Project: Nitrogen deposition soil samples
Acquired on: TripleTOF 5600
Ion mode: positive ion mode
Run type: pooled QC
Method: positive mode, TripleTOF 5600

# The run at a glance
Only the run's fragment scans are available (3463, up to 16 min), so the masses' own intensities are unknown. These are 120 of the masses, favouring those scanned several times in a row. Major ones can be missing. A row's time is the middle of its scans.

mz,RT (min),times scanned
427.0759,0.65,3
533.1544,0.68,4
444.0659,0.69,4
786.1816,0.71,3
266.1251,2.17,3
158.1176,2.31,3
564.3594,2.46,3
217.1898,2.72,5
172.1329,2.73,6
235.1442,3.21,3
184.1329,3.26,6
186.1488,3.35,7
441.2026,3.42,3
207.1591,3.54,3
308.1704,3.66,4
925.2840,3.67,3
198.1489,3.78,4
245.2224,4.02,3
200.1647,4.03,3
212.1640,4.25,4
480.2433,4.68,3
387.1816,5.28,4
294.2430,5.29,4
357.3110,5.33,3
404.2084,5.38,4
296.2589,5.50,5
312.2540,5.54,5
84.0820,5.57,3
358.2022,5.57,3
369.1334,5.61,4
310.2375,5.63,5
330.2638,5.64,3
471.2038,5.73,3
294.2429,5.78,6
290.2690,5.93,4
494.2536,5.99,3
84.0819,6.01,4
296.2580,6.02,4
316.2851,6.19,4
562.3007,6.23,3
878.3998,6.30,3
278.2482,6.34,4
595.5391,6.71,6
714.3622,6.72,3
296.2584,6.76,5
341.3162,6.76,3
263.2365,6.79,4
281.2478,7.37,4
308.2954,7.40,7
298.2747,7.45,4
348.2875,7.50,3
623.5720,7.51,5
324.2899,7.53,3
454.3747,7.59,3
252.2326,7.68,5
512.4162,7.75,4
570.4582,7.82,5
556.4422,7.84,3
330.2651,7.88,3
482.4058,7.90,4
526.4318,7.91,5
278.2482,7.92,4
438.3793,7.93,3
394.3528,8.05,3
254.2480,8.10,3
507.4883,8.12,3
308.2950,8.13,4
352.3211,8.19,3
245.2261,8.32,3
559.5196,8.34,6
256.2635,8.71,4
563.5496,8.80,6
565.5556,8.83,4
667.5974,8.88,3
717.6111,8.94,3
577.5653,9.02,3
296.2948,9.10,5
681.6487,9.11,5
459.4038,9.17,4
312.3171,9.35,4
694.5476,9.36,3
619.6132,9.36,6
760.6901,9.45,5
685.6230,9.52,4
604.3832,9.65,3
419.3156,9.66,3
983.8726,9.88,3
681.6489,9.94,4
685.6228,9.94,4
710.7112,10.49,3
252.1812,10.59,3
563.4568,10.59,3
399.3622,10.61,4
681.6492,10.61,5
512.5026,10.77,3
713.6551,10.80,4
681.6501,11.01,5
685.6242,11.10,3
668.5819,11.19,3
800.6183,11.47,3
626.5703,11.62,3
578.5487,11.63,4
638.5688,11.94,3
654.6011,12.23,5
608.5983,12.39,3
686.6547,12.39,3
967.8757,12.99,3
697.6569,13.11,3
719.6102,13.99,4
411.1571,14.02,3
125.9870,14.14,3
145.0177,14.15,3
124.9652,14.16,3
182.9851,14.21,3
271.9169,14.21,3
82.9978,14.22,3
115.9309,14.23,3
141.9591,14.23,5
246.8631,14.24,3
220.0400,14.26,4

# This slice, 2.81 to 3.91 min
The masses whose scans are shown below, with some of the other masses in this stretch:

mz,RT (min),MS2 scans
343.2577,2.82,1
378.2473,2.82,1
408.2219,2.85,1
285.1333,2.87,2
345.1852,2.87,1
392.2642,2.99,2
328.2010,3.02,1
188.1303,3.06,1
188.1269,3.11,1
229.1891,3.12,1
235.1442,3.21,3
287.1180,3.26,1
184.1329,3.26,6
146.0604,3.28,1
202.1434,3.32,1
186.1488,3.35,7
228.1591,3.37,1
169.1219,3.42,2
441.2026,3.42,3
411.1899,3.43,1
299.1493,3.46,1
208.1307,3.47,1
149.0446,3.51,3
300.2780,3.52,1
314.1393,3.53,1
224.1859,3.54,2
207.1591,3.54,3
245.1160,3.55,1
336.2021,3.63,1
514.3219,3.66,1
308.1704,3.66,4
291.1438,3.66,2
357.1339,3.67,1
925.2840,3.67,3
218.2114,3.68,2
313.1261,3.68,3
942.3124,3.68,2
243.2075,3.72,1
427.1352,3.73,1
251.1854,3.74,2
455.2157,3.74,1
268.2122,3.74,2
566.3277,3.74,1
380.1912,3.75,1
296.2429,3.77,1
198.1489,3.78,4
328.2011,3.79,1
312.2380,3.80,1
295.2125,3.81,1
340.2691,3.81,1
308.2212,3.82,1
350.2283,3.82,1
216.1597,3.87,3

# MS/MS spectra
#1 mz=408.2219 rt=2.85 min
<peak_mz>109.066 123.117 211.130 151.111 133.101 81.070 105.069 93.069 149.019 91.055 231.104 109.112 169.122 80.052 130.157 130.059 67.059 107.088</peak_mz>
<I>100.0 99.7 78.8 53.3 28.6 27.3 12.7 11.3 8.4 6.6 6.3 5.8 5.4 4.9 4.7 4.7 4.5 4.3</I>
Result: By mass alone: 133.101 C10H13+, 123.117 C9H15+, 91.055 C7H7+, 81.070 C6H9+. Formula: undetermined. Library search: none.

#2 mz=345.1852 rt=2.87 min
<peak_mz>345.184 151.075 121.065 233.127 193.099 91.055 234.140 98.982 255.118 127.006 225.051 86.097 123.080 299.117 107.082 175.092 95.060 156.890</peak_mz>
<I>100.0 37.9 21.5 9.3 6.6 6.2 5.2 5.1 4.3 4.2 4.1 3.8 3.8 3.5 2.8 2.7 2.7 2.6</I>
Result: By mass alone: 95.060 C5H7N2+, 91.055 C7H7+, 86.097 C5H12N+. Commonly read as 91.055 (benzyl or tropylium), though other structures fit. Formula: undetermined. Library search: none.

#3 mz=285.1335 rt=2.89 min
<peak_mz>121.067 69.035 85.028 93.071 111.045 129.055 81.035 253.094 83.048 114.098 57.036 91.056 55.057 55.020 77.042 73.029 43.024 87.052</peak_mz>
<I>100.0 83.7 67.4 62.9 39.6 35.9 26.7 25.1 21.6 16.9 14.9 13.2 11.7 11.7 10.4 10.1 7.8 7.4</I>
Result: The ion is C14H21O6+. A better scan would help confirm this.

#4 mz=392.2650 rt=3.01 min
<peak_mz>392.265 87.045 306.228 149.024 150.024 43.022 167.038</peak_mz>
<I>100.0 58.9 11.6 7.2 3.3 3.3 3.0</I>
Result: Ranked ion formulas (unconfirmed): C19H38NO7+ 0.73. If C19H38NO7+: fragment formulas: 306.228 C15H32NO5+, 149.024 C8H5O3+, 87.045 C4H7O2+. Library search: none.

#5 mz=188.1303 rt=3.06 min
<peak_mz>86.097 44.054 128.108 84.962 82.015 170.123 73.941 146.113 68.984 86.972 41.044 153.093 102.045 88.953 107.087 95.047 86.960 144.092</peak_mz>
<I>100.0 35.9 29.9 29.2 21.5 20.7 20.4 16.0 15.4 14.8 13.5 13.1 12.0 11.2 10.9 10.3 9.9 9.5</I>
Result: Neutral losses: H2O + NH3 to 153.093. By mass alone: 86.097 C5H12N+. Commonly read as 86.097 (leucine or isoleucine immonium), though other structures fit. Formula: undetermined. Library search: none.

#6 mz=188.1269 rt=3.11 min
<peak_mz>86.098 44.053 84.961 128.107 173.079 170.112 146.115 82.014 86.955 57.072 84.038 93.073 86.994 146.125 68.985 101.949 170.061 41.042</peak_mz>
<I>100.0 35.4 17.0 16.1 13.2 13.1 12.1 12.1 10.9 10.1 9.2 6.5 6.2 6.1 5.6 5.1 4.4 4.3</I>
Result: Best ion formula, uncertain: C9H18NO3+. Another ion of the same compound would help confirm this.

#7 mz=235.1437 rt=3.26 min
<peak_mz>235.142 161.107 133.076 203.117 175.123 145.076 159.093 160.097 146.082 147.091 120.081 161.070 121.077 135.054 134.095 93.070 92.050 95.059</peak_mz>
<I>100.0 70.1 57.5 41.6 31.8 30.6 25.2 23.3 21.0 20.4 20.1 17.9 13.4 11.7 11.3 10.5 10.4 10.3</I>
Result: Neutral losses: CH4O to 203.117, C2H4O2 to 175.123. By mass alone: 120.081 C8H10N+, 93.070 C7H9+, 92.050 C6H6N+. Commonly read as 120.081 (phenylalanine immonium), though other structures fit. Ranked ion formulas (unconfirmed): C13H19N2O2+ 0.43. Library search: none.

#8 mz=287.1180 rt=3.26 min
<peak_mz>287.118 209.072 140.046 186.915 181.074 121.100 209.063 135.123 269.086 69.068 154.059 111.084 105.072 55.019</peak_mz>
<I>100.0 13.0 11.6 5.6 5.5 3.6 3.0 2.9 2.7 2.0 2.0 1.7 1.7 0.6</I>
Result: Neutral losses: C6H6 to 209.072. Assigned product ions: 209.072 C13H9N2O+, 55.019 C3H3O+. Best ion formula, uncertain: C19H15N2O+.

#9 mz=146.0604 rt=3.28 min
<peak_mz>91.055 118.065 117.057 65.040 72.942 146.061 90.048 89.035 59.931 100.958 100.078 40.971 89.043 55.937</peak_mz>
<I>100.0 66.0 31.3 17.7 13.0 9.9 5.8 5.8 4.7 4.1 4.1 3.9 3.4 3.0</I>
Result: Peaks explained: 118.065 C8H8N+, 91.055 C7H7+, 65.040 C5H5+. The ion is C9H8NO+. (p = 1.00)

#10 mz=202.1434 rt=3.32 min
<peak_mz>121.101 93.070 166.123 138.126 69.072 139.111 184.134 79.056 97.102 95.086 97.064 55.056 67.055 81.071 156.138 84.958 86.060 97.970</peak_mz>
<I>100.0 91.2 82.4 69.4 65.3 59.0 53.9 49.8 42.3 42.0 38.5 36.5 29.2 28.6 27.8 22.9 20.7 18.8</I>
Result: Fragment formulas: 121.101 C9H13+, 93.070 C7H9+. The ion is C10H20NO3+. (p = 1.00) Class: Fatty Acyls.

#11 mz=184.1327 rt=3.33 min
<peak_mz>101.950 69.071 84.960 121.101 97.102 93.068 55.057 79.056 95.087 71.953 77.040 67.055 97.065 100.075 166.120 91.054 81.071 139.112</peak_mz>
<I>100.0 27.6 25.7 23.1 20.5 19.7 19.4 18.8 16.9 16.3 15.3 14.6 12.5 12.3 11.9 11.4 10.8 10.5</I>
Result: Neutral losses: CH3NO to 139.112. Assigned product ions: 121.101 C9H13+, 97.102 C7H13+, 95.087 C7H11+, 69.071 C5H9+. The ion is C10H18NO2+. Some main peaks are unassigned, so the spectrum may be mixed.

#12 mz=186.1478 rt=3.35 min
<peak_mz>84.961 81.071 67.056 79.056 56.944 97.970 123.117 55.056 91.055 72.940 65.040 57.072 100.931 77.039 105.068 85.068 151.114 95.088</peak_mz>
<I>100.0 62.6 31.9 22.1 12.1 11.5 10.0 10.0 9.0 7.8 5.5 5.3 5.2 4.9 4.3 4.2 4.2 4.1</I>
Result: The ion is C10H20NO2+. A better scan would help confirm this. Some main peaks are unassigned, so the spectrum may be mixed.

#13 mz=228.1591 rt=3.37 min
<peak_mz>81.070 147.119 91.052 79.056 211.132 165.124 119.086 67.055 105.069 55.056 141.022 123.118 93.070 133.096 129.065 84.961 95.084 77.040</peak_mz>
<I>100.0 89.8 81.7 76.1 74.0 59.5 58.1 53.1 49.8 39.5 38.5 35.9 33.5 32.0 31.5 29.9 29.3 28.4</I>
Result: Neutral losses: NH3 to 211.132. The ion is C12H22NO3+. A better scan would help confirm this.

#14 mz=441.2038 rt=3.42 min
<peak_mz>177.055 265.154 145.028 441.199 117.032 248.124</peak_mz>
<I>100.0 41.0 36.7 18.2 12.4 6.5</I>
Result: The precursor loses C10H8O3 (a feruloyl unit) to 265.154. Diagnostic: 177.055 feruloyl acylium. Formula C24H28N2O6, ion [M+H]+. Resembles Diferuloyl putrescine (COc1cc(C=CC(=O)NCCCCNC(=O)C=Cc2ccc(O)c(OC)c2)ccc1O) but not peak for peak; possibly an isomer.

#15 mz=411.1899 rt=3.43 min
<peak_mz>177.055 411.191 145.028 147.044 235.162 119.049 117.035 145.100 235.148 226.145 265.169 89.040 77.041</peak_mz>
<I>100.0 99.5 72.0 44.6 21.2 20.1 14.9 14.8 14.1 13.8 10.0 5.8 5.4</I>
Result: Assigned product ions: 177.055 C10H9O3+, 147.044 C9H7O2+, 145.028 C9H5O2+, 119.049 C8H7O+. Likely COc1cc(C=CC(=O)NCCCCNC(=O)C=Cc2ccc(O)cc2)ccc1O (C23H26N2O5, [M+H]+). (p = 0.76). Class: Cinnamic acids and derivatives.
Candidates for C23H26N2O5 [M+H]+, with the chance of each: COc1cc(C=CC(=O)NCCCCNC(=O)C=Cc2ccc(O)cc2)ccc1O, p=0.76; something else, p=0.24

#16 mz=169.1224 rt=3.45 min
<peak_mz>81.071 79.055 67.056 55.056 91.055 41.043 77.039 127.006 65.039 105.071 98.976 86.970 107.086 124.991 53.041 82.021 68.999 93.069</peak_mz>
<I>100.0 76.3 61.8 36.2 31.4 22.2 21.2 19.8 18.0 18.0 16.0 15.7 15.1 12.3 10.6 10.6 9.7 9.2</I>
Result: Assigned product ions: 81.071 C6H9+, 79.055 C6H7+. The ion is C10H17O2+. (p = 1.00)

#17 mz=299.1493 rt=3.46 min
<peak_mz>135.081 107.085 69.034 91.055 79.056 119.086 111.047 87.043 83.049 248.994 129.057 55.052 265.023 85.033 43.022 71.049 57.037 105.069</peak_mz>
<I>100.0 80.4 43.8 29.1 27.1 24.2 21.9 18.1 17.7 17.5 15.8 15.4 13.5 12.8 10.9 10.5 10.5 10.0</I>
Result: Neutral losses: C6H12O6 to 119.086. Assigned product ions: 135.081 C9H11O+, 107.085 C8H11+, 91.055 C7H7+, 69.034 C4H5O+. Ion C15H23O6+, likely [M+H]+ of C15H22O6; structure open. (p = 0.90).
Candidates for C15H22O6 [M+H]+, with the chance of each: Cc1ccc(C2OC(CO)C(O)C(C(O)CO)O2)cc1C, p=0.17; Cc1ccc(C2OCC(O)C(C(O)C(O)CO)O2)cc1C, p=0.04; something else, p=0.79

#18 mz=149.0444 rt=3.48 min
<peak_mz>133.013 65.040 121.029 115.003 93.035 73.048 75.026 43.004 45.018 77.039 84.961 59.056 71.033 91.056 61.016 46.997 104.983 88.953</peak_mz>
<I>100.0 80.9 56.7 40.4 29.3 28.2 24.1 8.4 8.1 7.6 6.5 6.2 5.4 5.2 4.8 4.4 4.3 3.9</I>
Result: Formula: undetermined. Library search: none.

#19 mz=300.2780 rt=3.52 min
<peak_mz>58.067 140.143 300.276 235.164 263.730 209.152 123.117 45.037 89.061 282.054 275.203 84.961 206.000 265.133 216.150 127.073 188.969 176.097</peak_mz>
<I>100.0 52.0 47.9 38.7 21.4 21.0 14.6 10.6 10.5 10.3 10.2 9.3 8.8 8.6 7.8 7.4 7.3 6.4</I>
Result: By mass alone: 89.061 C4H9O2+. Formula: undetermined. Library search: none.

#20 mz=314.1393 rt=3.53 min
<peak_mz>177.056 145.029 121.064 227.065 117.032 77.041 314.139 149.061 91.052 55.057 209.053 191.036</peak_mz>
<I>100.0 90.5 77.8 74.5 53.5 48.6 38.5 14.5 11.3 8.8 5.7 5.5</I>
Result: Fragment formulas: 177.056 C10H9O3+, 145.029 C9H5O2+. The ion is C18H20NO4+. (p = 1.00)

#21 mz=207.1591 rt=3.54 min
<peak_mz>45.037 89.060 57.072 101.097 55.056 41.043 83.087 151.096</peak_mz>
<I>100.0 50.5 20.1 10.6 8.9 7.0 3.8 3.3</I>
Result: The precursor loses C4H8 (butene) to 151.096. [M+H]+, C10H22O4, C(CO)OCCOCCOCCCC, Triethylene glycol monobutyl ether [level 2]

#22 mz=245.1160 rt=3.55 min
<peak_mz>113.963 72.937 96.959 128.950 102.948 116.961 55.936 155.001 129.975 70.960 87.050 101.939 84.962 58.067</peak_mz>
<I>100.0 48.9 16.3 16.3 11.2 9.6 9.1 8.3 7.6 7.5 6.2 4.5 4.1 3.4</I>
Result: Appears at about the same time as scan 21, and the two masses fit one molecule, C10H22O4, as [M+H]+ there and [M+K]+ here. From this scan alone: Reads as inorganic or metal-containing ion. (p = 0.80)

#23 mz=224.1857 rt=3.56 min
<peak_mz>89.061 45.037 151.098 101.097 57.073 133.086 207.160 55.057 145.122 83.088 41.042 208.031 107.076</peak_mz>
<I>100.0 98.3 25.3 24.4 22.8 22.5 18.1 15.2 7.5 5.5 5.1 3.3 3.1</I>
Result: Appears at about the same time as scan 21, and together they fit one molecule, C10H22O4, as [M+H]+ there and [M+NH4]+ here. Neutral losses: NH3 to 207.160. Assigned product ions: 207.160 C10H23O4+, 151.098 C6H15O4+, 145.122 C8H17O2+, 101.097 C6H13O+, 89.061 C4H9O2+. Likely Triethylene glycol monobutyl ether, CCCCOCCOCCOCCO (C10H22O4, [M+NH4]+). (p = 0.83).
Candidates for C10H22O4 [M+NH4]+, with the chance of each: Triethylene glycol monobutyl ether, CCCCOCCOCCOCCO, p=0.83; something else, p=0.17

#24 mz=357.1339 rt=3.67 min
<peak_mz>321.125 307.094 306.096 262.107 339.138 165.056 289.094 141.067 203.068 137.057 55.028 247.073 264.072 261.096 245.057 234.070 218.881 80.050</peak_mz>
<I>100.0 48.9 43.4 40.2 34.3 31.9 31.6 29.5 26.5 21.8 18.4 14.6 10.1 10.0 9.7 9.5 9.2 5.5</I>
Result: The ion is C20H21O6+. A better scan would help confirm this. Some main peaks are unassigned, so the spectrum may be mixed.

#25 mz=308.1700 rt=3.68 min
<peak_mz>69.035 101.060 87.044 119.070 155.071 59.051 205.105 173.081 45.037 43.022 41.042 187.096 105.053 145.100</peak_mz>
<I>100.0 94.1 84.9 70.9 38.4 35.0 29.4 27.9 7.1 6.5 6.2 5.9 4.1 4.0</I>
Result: Fragments: 101.060 C5H9O2+, 87.044 C4H7O2+, 69.035 C4H5O+. Ion C13H26NO7+, likely [M+NH4]+ of C13H22O7; structure open. (p = 1.00).
Candidates for C13H22O7 [M+NH4]+, with the chance of each: COC(=O)CC(C)OC(=O)CC(C)OC(=O)CC(C)O, p=0.46; something else, p=0.54

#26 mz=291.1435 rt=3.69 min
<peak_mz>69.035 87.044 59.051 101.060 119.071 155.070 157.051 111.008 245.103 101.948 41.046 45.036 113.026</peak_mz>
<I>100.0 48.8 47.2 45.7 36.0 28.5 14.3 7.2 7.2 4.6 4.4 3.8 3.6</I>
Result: Elutes with scan 25, and together they fit one molecule, C13H22O7, as [M+NH4]+ there and [M+H]+ here. Peaks explained: 119.071 C5H11O3+, 101.060 C5H9O2+, 87.044 C4H7O2+, 69.035 C4H5O+. [M+H]+ of C13H22O7; best candidate, uncertain: COC(=O)CC(C)OC(=O)CC(C)OC(=O)CC(C)O. (p = 0.53). Class: Carboxylic acids and derivatives.
Candidates for C13H22O7 [M+H]+, with the chance of each: COC(=O)CC(C)OC(=O)CC(C)OC(=O)CC(C)O, p=0.53; 3-[3-(4-hydroxybutanoyloxy)pentanoyloxy]butanoic acid, CCC(CC(=O)OC(C)CC(=O)O)OC(=O)CCCO, p=0.04; something else, p=0.43

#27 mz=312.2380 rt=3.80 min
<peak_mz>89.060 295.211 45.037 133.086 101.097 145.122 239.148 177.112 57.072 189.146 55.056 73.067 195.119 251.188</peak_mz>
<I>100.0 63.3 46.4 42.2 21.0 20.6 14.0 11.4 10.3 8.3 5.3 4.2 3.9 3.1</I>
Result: Assigned product ions: 295.211 C14H31O6+, 133.086 C6H13O3+, 89.060 C4H9O2+. Ion C14H34NO6+, likely [M+NH4]+ of C14H30O6; structure open. (p = 0.93).
Candidates for C14H30O6 [M+NH4]+, with the chance of each: 2-[2-[2-[2-(2-butoxyethoxy)ethoxy]ethoxy]ethoxy]ethanol, CCCCOCCOCCOCCOCCOCCO, p=0.46; something else, p=0.54

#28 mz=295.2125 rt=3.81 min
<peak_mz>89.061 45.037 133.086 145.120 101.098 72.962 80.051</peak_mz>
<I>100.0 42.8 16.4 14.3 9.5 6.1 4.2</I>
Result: Elutes with scan 27, and together they fit one molecule, C14H30O6, as [M+NH4]+ there and [M+H]+ here. The ion is then C14H31O6+.
Candidates for C14H30O6 [M+H]+, with the chance of each: 2-[2-[2-[2-(2-butoxyethoxy)ethoxy]ethoxy]ethoxy]ethanol, CCCCOCCOCCOCCOCCOCCO, p=0.35; CCC(C)OCCOCCOCCOCCOCCO, p=0.03; something else, p=0.62

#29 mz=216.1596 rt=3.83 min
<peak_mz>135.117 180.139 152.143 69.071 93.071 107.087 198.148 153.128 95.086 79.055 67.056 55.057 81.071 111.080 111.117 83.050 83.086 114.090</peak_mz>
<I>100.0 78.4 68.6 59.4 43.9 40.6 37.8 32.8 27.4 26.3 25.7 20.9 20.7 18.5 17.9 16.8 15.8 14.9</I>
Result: Fragments: 198.148 C11H20NO2+, 180.139 C11H18NO+, 152.143 C10H18N+, 135.117 C10H15+, 107.087 C8H11+, 93.071 C7H9+. Ion C11H22NO3+, likely [M+H]+ of C11H21NO3; structure open. (p = 1.00).
Candidates for C11H21NO3 [M+H]+, with the chance of each: 11-amino-11-oxoundecanoic acid, NC(=O)CCCCCCCCCC(=O)O (in silico), p=0.18; something else, p=0.82

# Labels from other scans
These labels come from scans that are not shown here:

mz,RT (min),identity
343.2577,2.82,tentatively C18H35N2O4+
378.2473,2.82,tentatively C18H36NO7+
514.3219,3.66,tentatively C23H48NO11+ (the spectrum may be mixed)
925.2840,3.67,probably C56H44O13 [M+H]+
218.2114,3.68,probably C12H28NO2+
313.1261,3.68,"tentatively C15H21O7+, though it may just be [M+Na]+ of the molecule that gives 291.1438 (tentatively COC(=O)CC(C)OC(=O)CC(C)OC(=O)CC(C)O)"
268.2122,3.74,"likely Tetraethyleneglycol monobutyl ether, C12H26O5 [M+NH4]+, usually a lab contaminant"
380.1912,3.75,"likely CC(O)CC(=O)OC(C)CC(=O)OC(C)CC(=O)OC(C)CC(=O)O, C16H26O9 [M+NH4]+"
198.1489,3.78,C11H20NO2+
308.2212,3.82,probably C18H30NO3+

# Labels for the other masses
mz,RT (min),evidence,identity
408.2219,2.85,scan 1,unassigned
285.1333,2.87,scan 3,probably C14H21O6+
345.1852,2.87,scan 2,unassigned
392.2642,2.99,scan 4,unassigned
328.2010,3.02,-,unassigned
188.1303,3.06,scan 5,unassigned
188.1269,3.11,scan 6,tentatively C9H18NO3+
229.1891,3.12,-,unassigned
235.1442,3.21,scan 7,unassigned
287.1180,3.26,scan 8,tentatively C19H15N2O+
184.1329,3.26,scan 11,probably C10H18NO2+ (the spectrum may be mixed)
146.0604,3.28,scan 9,C9H8NO+
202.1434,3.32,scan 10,C10H20NO3+
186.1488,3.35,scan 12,probably C10H20NO2+ (the spectrum may be mixed)
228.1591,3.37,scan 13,probably C12H22NO3+
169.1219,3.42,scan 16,C10H17O2+
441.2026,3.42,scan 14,"tentatively Diferuloyl putrescine or an isomer, C24H28N2O6 [M+H]+"
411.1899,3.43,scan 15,"likely COc1cc(C=CC(=O)NCCCCNC(=O)C=Cc2ccc(O)cc2)ccc1O, C23H26N2O5 [M+H]+"
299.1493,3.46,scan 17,probably C15H22O6 [M+H]+
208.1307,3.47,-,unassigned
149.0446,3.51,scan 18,unassigned
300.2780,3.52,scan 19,unassigned
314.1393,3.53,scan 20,C18H20NO4+
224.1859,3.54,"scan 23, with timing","probably [M+NH4]+ of the molecule that gives 207.1591 (putatively Triethylene glycol monobutyl ether), usually a lab contaminant"
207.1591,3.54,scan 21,"putatively Triethylene glycol monobutyl ether, C10H22O4 [M+H]+, usually a lab contaminant"
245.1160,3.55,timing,"probably [M+K]+ of the molecule that gives 207.1591 (putatively Triethylene glycol monobutyl ether), usually a lab contaminant"
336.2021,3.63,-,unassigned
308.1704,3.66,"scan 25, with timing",probably [M+NH4]+ of the molecule that gives 291.1438 (tentatively COC(=O)CC(C)OC(=O)CC(C)OC(=O)CC(C)O)
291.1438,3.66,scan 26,"tentatively COC(=O)CC(C)OC(=O)CC(C)OC(=O)CC(C)O, C13H22O7 [M+H]+"
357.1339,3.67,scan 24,probably C20H21O6+ (the spectrum may be mixed)
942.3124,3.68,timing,probably [M+NH4]+ of the molecule that gives 925.2840 (C56H44O13)
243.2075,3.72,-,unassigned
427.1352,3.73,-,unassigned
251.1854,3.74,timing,"probably [M+H]+ of the molecule that gives 268.2122 (likely Tetraethyleneglycol monobutyl ether), usually a lab contaminant"
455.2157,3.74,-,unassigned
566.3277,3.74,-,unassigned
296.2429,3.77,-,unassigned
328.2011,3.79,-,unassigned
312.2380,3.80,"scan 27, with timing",probably [M+NH4]+ of the molecule that gives 295.2125 (C14H30O6)
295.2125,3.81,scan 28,probably C14H30O6 [M+H]+
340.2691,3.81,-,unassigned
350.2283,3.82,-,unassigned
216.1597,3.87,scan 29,probably C11H21NO3 [M+H]+

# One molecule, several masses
- At 3.54 min, 3 masses probably come from one molecule, putatively Triethylene glycol monobutyl ether (C10H22O4), usually a lab contaminant: 207.1591 [M+H]+, 224.1859 [M+NH4]+ and 245.1160 [M+K]+.
- At 3.66 min, 2 masses probably come from one molecule, tentatively COC(=O)CC(C)OC(=O)CC(C)OC(=O)CC(C)O (C13H22O7): 291.1438 [M+H]+ and 308.1704 [M+NH4]+.
- At 3.67 min, 2 masses probably come from one molecule, C56H44O13: 925.2840 [M+H]+ and 942.3124 [M+NH4]+.
- At 3.74 min, 2 masses probably come from one molecule, likely Tetraethyleneglycol monobutyl ether (C12H26O5), usually a lab contaminant: 268.2122 [M+NH4]+ and 251.1854 [M+H]+.
- At 3.81 min, 2 masses probably come from one molecule, C14H30O6: 295.2125 [M+H]+ and 312.2380 [M+NH4]+.